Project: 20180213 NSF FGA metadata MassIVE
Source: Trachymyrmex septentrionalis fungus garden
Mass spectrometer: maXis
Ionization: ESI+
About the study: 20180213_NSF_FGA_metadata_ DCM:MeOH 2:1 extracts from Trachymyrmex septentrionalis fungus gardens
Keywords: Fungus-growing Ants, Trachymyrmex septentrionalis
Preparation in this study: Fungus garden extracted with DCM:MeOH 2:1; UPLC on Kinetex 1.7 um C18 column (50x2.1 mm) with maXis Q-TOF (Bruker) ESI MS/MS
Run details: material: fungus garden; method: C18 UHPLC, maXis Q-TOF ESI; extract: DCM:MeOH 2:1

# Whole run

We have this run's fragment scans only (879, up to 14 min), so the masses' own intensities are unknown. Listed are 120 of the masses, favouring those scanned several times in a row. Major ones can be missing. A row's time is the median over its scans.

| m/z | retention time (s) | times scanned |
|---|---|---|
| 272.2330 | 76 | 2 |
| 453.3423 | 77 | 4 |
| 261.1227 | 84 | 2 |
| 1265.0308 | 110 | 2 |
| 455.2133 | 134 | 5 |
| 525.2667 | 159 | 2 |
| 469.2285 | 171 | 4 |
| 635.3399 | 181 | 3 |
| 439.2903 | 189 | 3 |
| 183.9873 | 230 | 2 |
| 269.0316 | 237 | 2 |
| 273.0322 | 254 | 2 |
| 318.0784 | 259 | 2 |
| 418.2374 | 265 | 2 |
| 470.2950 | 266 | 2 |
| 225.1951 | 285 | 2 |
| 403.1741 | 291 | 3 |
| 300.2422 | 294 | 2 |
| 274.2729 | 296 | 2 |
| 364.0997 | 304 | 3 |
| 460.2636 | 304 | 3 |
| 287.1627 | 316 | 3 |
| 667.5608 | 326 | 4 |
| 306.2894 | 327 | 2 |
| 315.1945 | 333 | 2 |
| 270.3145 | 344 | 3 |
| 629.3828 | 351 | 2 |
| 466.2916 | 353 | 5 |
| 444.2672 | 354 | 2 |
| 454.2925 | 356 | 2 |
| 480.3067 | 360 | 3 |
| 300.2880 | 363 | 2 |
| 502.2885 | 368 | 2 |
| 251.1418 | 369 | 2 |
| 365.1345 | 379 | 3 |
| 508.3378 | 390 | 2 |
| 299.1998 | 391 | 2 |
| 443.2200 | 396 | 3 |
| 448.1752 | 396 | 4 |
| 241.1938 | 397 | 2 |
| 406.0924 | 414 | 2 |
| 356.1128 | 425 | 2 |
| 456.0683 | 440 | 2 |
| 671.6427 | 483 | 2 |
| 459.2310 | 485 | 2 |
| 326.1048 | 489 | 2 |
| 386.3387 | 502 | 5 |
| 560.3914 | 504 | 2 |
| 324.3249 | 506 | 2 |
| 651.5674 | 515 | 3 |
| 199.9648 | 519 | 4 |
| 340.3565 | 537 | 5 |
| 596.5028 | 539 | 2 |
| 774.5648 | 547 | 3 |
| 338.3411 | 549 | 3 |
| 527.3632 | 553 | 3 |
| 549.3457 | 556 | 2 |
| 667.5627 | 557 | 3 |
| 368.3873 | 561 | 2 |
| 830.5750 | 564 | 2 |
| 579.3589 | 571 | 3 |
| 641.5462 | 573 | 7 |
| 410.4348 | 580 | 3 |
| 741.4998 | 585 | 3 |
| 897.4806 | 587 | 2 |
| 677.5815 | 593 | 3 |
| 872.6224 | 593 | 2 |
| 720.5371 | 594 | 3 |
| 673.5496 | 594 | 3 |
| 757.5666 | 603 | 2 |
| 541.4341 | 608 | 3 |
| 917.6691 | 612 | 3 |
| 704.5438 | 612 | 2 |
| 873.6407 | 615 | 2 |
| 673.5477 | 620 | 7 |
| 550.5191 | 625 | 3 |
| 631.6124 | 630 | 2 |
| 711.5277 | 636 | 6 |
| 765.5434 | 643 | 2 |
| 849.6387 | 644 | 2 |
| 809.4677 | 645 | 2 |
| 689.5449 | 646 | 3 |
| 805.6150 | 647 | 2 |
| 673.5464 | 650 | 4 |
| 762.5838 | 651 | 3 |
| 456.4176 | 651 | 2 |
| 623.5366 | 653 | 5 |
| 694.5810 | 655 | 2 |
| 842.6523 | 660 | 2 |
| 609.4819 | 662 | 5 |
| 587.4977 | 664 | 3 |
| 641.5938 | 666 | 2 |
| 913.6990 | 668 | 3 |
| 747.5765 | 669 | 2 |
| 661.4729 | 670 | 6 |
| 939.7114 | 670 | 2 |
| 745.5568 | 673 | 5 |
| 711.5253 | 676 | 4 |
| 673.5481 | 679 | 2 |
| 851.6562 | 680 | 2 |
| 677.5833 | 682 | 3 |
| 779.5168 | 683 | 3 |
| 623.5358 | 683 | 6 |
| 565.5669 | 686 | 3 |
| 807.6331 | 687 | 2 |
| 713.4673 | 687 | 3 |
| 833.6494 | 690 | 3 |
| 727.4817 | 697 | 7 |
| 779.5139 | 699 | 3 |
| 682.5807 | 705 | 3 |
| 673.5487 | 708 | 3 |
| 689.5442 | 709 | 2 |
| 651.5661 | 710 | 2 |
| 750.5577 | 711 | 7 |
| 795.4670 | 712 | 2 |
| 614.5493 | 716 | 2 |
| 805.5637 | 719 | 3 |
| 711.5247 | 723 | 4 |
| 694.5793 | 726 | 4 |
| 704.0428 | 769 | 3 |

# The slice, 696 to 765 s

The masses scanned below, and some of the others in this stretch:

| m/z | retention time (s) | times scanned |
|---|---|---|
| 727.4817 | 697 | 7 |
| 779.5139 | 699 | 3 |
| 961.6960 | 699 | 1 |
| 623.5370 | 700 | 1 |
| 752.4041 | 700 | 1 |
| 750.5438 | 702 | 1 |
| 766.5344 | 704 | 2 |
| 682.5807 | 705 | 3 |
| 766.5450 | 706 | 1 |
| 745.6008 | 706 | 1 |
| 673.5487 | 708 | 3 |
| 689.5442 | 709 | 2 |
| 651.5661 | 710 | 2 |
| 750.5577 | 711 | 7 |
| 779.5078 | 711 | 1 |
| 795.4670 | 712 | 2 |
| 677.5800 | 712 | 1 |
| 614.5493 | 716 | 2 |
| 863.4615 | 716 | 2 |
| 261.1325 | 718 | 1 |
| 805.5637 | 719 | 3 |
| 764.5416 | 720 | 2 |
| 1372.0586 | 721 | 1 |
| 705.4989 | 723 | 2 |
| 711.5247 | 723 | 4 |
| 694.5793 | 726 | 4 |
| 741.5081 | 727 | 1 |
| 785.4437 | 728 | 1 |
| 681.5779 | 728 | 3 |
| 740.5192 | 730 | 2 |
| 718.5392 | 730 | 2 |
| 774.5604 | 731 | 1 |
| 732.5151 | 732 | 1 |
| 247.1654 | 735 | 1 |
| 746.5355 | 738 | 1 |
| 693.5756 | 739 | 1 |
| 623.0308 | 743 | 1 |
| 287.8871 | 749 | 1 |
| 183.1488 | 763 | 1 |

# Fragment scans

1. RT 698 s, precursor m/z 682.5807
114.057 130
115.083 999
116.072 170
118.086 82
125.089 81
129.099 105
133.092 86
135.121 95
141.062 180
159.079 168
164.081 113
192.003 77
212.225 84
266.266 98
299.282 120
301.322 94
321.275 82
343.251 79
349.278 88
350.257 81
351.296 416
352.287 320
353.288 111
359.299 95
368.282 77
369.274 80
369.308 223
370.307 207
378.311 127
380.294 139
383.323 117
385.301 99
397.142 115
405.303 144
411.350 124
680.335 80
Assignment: Tentative composition C40H77N2O6+. What was isolated is the M+1 isotope of that ion.

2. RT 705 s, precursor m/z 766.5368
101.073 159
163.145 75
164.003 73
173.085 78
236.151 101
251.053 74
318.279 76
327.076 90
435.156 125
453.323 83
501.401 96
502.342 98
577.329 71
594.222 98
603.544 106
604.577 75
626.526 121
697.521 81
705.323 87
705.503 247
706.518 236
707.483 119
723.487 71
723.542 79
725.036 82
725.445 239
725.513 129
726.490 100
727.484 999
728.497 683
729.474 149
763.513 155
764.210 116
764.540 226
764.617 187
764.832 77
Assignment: Tentative composition C43H77NO8P+.

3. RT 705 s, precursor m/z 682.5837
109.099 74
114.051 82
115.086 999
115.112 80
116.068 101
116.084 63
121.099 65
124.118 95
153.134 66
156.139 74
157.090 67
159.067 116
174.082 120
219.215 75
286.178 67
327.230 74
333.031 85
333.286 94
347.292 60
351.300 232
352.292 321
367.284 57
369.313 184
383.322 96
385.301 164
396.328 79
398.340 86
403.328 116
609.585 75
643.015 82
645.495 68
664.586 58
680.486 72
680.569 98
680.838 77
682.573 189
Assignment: Fragments with one fitting formula: 115.112 C7H15O+, 115.086 C5H11N2O+.

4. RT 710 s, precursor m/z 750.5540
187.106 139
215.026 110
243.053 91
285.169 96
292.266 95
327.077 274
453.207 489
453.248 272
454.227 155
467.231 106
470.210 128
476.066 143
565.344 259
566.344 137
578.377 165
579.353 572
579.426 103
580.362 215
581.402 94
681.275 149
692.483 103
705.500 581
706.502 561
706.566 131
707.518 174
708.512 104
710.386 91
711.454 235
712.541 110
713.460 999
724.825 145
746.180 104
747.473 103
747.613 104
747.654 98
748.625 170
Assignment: Neutral losses: CO2 to 706.566, C2H7N to 705.500.

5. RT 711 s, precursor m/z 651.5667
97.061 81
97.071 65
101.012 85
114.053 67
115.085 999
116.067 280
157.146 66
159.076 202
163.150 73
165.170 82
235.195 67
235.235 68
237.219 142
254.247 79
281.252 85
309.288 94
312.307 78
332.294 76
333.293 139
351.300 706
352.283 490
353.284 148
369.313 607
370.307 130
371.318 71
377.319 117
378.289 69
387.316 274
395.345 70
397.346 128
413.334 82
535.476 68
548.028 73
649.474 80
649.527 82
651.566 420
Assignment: Tentative composition C39H75N2O5+. Estimated probability 0.62.
Possible structures for C39H74N2O5 [M+H]+ (probability):
  CCCCCCCCC=CCCCCCCCC(=O)OC(CCCCCCCC)CCCCCCC(=O)NC(CCCN)C(=O)O 20%
  CCCCCCC=CCCCCCCCC(=O)OC(CCCCCCCCC)CCCCCCCC(=O)NC(CCCN)C(=O)O 5%
  none of these 75%
Peak formulas, by exact mass:
  159.076 C6H11N2O3+
  237.219 C16H29O+
  254.247 C16H32NO+
  309.288 C19H37N2O+
  332.294 C22H38NO+
  351.300 C21H39N2O2+
  352.283 C21H38NO3+
  369.313 C21H41N2O3+
  413.334 C23H45N2O4+
  651.566 precursor

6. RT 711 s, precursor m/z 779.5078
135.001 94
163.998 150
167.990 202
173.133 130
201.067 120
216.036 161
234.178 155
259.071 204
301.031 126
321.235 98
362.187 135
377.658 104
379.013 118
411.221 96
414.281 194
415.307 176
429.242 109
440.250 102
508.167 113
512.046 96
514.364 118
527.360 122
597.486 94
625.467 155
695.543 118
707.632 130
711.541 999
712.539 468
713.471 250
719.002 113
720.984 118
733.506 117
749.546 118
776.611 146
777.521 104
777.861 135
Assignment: Neutral losses: CH2O2 to 733.506. Fragments with one fitting formula: 173.133 C13H17+.

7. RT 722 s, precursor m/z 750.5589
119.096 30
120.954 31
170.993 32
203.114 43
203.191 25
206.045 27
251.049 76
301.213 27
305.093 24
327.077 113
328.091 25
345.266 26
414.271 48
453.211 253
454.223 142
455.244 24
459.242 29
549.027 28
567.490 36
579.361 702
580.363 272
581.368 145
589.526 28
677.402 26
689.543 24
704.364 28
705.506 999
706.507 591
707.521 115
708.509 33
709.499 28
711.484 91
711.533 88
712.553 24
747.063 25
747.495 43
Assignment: Formula candidates: C40H81NO9P+ 0.16.

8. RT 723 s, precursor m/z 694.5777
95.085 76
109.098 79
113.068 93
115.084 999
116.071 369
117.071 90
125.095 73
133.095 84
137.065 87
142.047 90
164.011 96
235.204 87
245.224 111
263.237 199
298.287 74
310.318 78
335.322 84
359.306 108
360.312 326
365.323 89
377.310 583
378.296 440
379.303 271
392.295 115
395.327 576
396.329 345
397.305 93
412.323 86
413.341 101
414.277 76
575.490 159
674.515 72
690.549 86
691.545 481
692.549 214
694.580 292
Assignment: Fragments with one fitting formula: 117.071 C9H9+, 116.071 C5H10NO2+, 95.085 C7H11+.

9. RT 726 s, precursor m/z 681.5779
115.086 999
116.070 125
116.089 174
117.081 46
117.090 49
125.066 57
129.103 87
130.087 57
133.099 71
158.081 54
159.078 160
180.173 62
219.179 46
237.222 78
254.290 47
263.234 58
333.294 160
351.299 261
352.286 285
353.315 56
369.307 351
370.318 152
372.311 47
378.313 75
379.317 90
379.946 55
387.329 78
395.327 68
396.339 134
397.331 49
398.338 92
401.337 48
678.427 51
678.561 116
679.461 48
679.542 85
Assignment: Likely formula C40H76N2O6 ([M+H]+, ion C40H77N2O6+). Estimated probability 0.75. Class: Carboxylic acids and derivatives.
Possible structures for C40H76N2O6 [M+H]+ (probability):
  CCCCCCCCCCCCCC(CC(=O)NC(CCCN)C(=O)O)OC(=O)C(O)CCCCCCCCC1CC1CCCCCC 38%
  CCCCCCCCCCCCCC(CC(=O)NC(CCCN)C(=O)O)OC(=O)CC(O)CCCCCCCC1CC1CCCCCC 22%
  none of these 40%
Peak formulas, by exact mass:
  115.086 C5H11N2O+
  116.070 C5H10NO2+
  129.103 C6H13N2O+
  130.087 C6H12NO2+
  158.081 C7H12NO3+
  180.173 C12H22N+
  237.222 C16H29O+
  263.234 C13H31N2O3+
  351.299 C21H39N2O2+
  352.286 C21H38NO3+
  353.315 C21H41N2O2+
  372.311 C21H42NO4+
  395.327 C23H43N2O3+
  397.331 C24H45O4+
  401.337 C22H45N2O4+

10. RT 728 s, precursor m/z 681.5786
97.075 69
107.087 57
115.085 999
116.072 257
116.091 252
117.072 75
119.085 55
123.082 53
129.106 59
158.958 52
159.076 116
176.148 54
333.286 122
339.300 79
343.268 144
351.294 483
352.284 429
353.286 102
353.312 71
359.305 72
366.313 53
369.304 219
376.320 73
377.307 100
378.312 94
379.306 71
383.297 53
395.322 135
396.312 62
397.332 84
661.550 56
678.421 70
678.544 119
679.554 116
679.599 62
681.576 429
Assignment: Likely formula C40H76N2O6 ([M+H]+, ion C40H77N2O6+). Estimated probability 0.75. Class: Carboxylic acids and derivatives.
Possible structures for C40H76N2O6 [M+H]+ (probability):
  CCCCCCCCCCCCCC(CC(=O)NC(CCCN)C(=O)O)OC(=O)C(O)CCCCCCCCC1CC1CCCCCC 38%
  CCCCCCCCCCCCCC(CC(=O)NC(CCCN)C(=O)O)OC(=O)CC(O)CCCCCCCC1CC1CCCCCC 22%
  none of these 40%
Peak formulas, by exact mass:
  97.075 C5H9N2+
  115.085 C5H11N2O+
  119.085 C9H11+
  159.076 C6H11N2O3+
  339.300 C20H39N2O2+
  352.284 C21H38NO3+
  359.305 C23H39N2O+
  366.313 C26H40N+
  376.320 C24H42NO2+
  377.307 C24H41O3+
  379.306 C20H43O6+
  396.312 C23H42NO4+
  397.332 C24H45O4+
  681.576 precursor

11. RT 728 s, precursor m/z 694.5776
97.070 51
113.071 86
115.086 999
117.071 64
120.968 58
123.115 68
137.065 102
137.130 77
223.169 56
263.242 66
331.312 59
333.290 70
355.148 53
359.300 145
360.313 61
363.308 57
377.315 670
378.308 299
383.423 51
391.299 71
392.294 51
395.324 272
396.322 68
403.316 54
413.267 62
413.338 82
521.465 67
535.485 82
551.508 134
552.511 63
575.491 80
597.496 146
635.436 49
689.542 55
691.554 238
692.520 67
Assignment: Fragments with one fitting formula: 115.086 C5H11N2O+, 113.071 C5H9N2O+.

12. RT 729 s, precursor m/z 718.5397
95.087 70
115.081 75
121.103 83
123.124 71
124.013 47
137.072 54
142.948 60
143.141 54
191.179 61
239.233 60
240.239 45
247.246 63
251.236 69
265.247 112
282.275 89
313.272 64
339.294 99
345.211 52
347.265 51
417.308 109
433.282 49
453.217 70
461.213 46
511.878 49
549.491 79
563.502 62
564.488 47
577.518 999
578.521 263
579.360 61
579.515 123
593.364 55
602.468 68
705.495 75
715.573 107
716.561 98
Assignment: phosphatidylethanolamine; PE 34:1; C39H76NO8P; [M+H]+.
Peak formulas, by exact mass:
  143.141 C9H19O+
  191.179 C14H23+
  251.236 C17H31O+
  313.272 C19H37O3+
  563.502 C36H67O4+
  577.518 C37H69O4+
  602.468 C37H65NO3P+

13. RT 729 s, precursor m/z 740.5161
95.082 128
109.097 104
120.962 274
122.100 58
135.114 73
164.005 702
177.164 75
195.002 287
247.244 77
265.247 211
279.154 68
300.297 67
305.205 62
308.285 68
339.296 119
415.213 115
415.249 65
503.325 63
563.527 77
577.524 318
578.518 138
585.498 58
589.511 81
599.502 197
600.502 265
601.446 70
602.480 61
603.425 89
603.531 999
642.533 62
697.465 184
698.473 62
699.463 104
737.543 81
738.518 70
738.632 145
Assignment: Elutes with scan 12, and the two masses fit one molecule, C39H76NO8P, as [M+H]+ there and [M+Na]+ here. A weak lead: PE 34:1, C39H76NO8P, [M+Na]+. Estimated probability 0.65.
Peak formulas, by exact mass:
  177.164 C13H21+
  195.002 C3H9NaO6P+
  247.244 C18H31+
  279.154 C14H24NaO4+
  599.502 C37H68NaO4+
  600.502 C38H66NO4+
  602.480 C37H64NO5+
  603.531 C37H72NaO4+
  698.473 C36H70NNaO8P+ (loss of C3H6)

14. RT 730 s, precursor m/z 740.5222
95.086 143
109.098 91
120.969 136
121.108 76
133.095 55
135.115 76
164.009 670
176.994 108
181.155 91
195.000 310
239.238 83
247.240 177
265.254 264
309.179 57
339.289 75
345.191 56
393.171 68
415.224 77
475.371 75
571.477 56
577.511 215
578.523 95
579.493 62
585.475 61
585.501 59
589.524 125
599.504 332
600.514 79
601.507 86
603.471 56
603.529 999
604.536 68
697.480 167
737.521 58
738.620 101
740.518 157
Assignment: Appears at about the same time as scan 12, and together they fit one molecule, C39H76NO8P, as [M+H]+ there and [M+Na]+ here. Probably PE 34:1, C39H76NO8P, as [M+Na]+. Another ion of the same compound would help confirm this. Estimated probability 0.75.
Peak formulas, by exact mass:
  95.086 C7H11+
  120.969 C2H2O4P+
  164.009 C2H8NNaO4P+
  181.155 C10H22NaO+
  265.254 C18H33O+
  475.371 C28H52NaO4+
  571.477 C32H69NaO4P+
  603.529 C37H72NaO4+
  697.480 C37H71NaO8P+ (loss of C2H5N)
  740.518 precursor

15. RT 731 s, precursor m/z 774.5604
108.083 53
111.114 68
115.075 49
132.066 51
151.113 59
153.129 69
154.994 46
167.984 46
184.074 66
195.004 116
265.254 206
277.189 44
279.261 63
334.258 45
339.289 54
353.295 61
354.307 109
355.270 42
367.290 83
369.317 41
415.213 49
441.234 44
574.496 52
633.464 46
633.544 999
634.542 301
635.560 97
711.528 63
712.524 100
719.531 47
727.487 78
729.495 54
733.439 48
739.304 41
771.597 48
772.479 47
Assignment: Tentative composition C42H81NO9P+. Estimated probability 0.82. Class: Glycerophospholipids.
Peak formulas, by exact mass:
  115.075 C6H11O2+
  132.066 C5H10NO3+
  195.004 C5H8O6P+
  265.254 C18H33O+
  334.258 C17H36NO5+
  339.289 C21H39O3+
  369.317 C26H41O+
  633.544 C40H73O5+
  634.542 C39H72NO5+
  635.560 C40H75O5+
  711.528 C41H76O7P+ (loss of CH5NO2)
  712.524 C40H75NO7P+ (loss of C2H6O2)

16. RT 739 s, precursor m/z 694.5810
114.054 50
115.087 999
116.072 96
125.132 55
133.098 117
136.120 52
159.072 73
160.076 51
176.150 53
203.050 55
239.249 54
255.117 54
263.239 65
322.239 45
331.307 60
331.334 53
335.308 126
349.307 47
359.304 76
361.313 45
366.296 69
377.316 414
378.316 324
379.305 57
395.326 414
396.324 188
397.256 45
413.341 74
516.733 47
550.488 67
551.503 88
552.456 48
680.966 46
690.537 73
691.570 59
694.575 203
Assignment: Fragments with one fitting formula: 125.132 C9H17+, 115.087 C5H11N2O+.

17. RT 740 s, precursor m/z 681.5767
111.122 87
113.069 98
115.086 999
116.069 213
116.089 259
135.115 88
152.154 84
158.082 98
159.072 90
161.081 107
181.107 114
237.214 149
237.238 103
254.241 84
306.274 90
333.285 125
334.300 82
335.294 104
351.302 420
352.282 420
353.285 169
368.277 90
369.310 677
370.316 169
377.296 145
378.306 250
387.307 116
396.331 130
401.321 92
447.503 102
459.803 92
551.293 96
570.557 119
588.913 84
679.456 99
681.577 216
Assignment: Likely formula C40H76N2O6 ([M+H]+, ion C40H77N2O6+). Estimated probability 0.82.
Possible structures for C40H76N2O6 [M+H]+ (probability):
  CCCCCCCCCCCCCC(CC(=O)NC(CCCN)C(=O)O)OC(=O)C(O)CCCCCCCCC1CC1CCCCCC 38%
  CCCCCCCCCCCCCC(CC(=O)NC(CCCN)C(=O)O)OC(=O)CC(O)CCCCCCCC1CC1CCCCCC 25%
  none of these 37%
Peak formulas, by exact mass:
  115.086 C5H11N2O+
  158.082 C7H12NO3+
  161.081 C7H13O4+
  181.107 C7H17O5+
  335.294 C22H39O2+
  352.282 C21H38NO3+
  368.277 C21H38NO4+
  369.310 C21H41N2O3+
  387.307 C22H43O5+
  681.577 precursor

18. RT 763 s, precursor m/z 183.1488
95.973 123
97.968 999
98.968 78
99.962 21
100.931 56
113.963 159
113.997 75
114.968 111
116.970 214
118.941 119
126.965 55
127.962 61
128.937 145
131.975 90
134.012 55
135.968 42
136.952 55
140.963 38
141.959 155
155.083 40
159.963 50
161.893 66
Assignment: Reads as inorganic or metal-containing ion. Estimated probability 0.80.

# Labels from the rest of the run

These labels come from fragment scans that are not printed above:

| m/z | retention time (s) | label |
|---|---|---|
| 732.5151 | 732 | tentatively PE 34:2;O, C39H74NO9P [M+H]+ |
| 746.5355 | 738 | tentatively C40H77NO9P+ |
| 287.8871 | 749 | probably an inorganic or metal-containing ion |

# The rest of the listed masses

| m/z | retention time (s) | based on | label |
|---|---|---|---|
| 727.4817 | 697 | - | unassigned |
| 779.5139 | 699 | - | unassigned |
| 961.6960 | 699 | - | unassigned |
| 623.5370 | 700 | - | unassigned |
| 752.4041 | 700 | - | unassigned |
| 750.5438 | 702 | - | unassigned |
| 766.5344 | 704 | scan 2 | tentatively C43H77NO8P+ |
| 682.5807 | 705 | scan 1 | perhaps an isotope peak of C40H77N2O6+ |
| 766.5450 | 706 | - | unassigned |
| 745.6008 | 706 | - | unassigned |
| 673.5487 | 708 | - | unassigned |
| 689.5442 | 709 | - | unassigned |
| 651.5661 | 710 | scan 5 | tentatively C39H75N2O5+ |
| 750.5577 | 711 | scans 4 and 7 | unassigned |
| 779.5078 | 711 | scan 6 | unassigned |
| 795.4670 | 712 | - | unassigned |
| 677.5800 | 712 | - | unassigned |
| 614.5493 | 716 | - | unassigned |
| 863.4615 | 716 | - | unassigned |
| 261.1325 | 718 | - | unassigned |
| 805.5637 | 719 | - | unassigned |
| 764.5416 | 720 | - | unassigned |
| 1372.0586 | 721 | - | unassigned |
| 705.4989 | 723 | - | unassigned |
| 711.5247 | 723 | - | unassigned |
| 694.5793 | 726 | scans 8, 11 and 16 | unassigned |
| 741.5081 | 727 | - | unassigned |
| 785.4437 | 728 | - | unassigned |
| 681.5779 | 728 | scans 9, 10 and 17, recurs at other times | probably C40H76N2O6 [M+H]+ (perhaps background, or a peak's tail) |
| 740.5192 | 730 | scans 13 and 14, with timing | probably [M+Na]+ of the molecule that gives 718.5392 (PE 34:1) |
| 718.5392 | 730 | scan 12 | PE 34:1, C39H76NO8P [M+H]+ |
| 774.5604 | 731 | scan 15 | tentatively C42H81NO9P+ |
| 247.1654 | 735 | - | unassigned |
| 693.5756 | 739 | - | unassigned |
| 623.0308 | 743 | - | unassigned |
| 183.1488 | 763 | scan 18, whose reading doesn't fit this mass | unassigned |

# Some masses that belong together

- At 730 s, 2 masses probably come from one molecule, PE 34:1 (C39H76NO8P): 718.5392 [M+H]+ and 740.5192 [M+Na]+.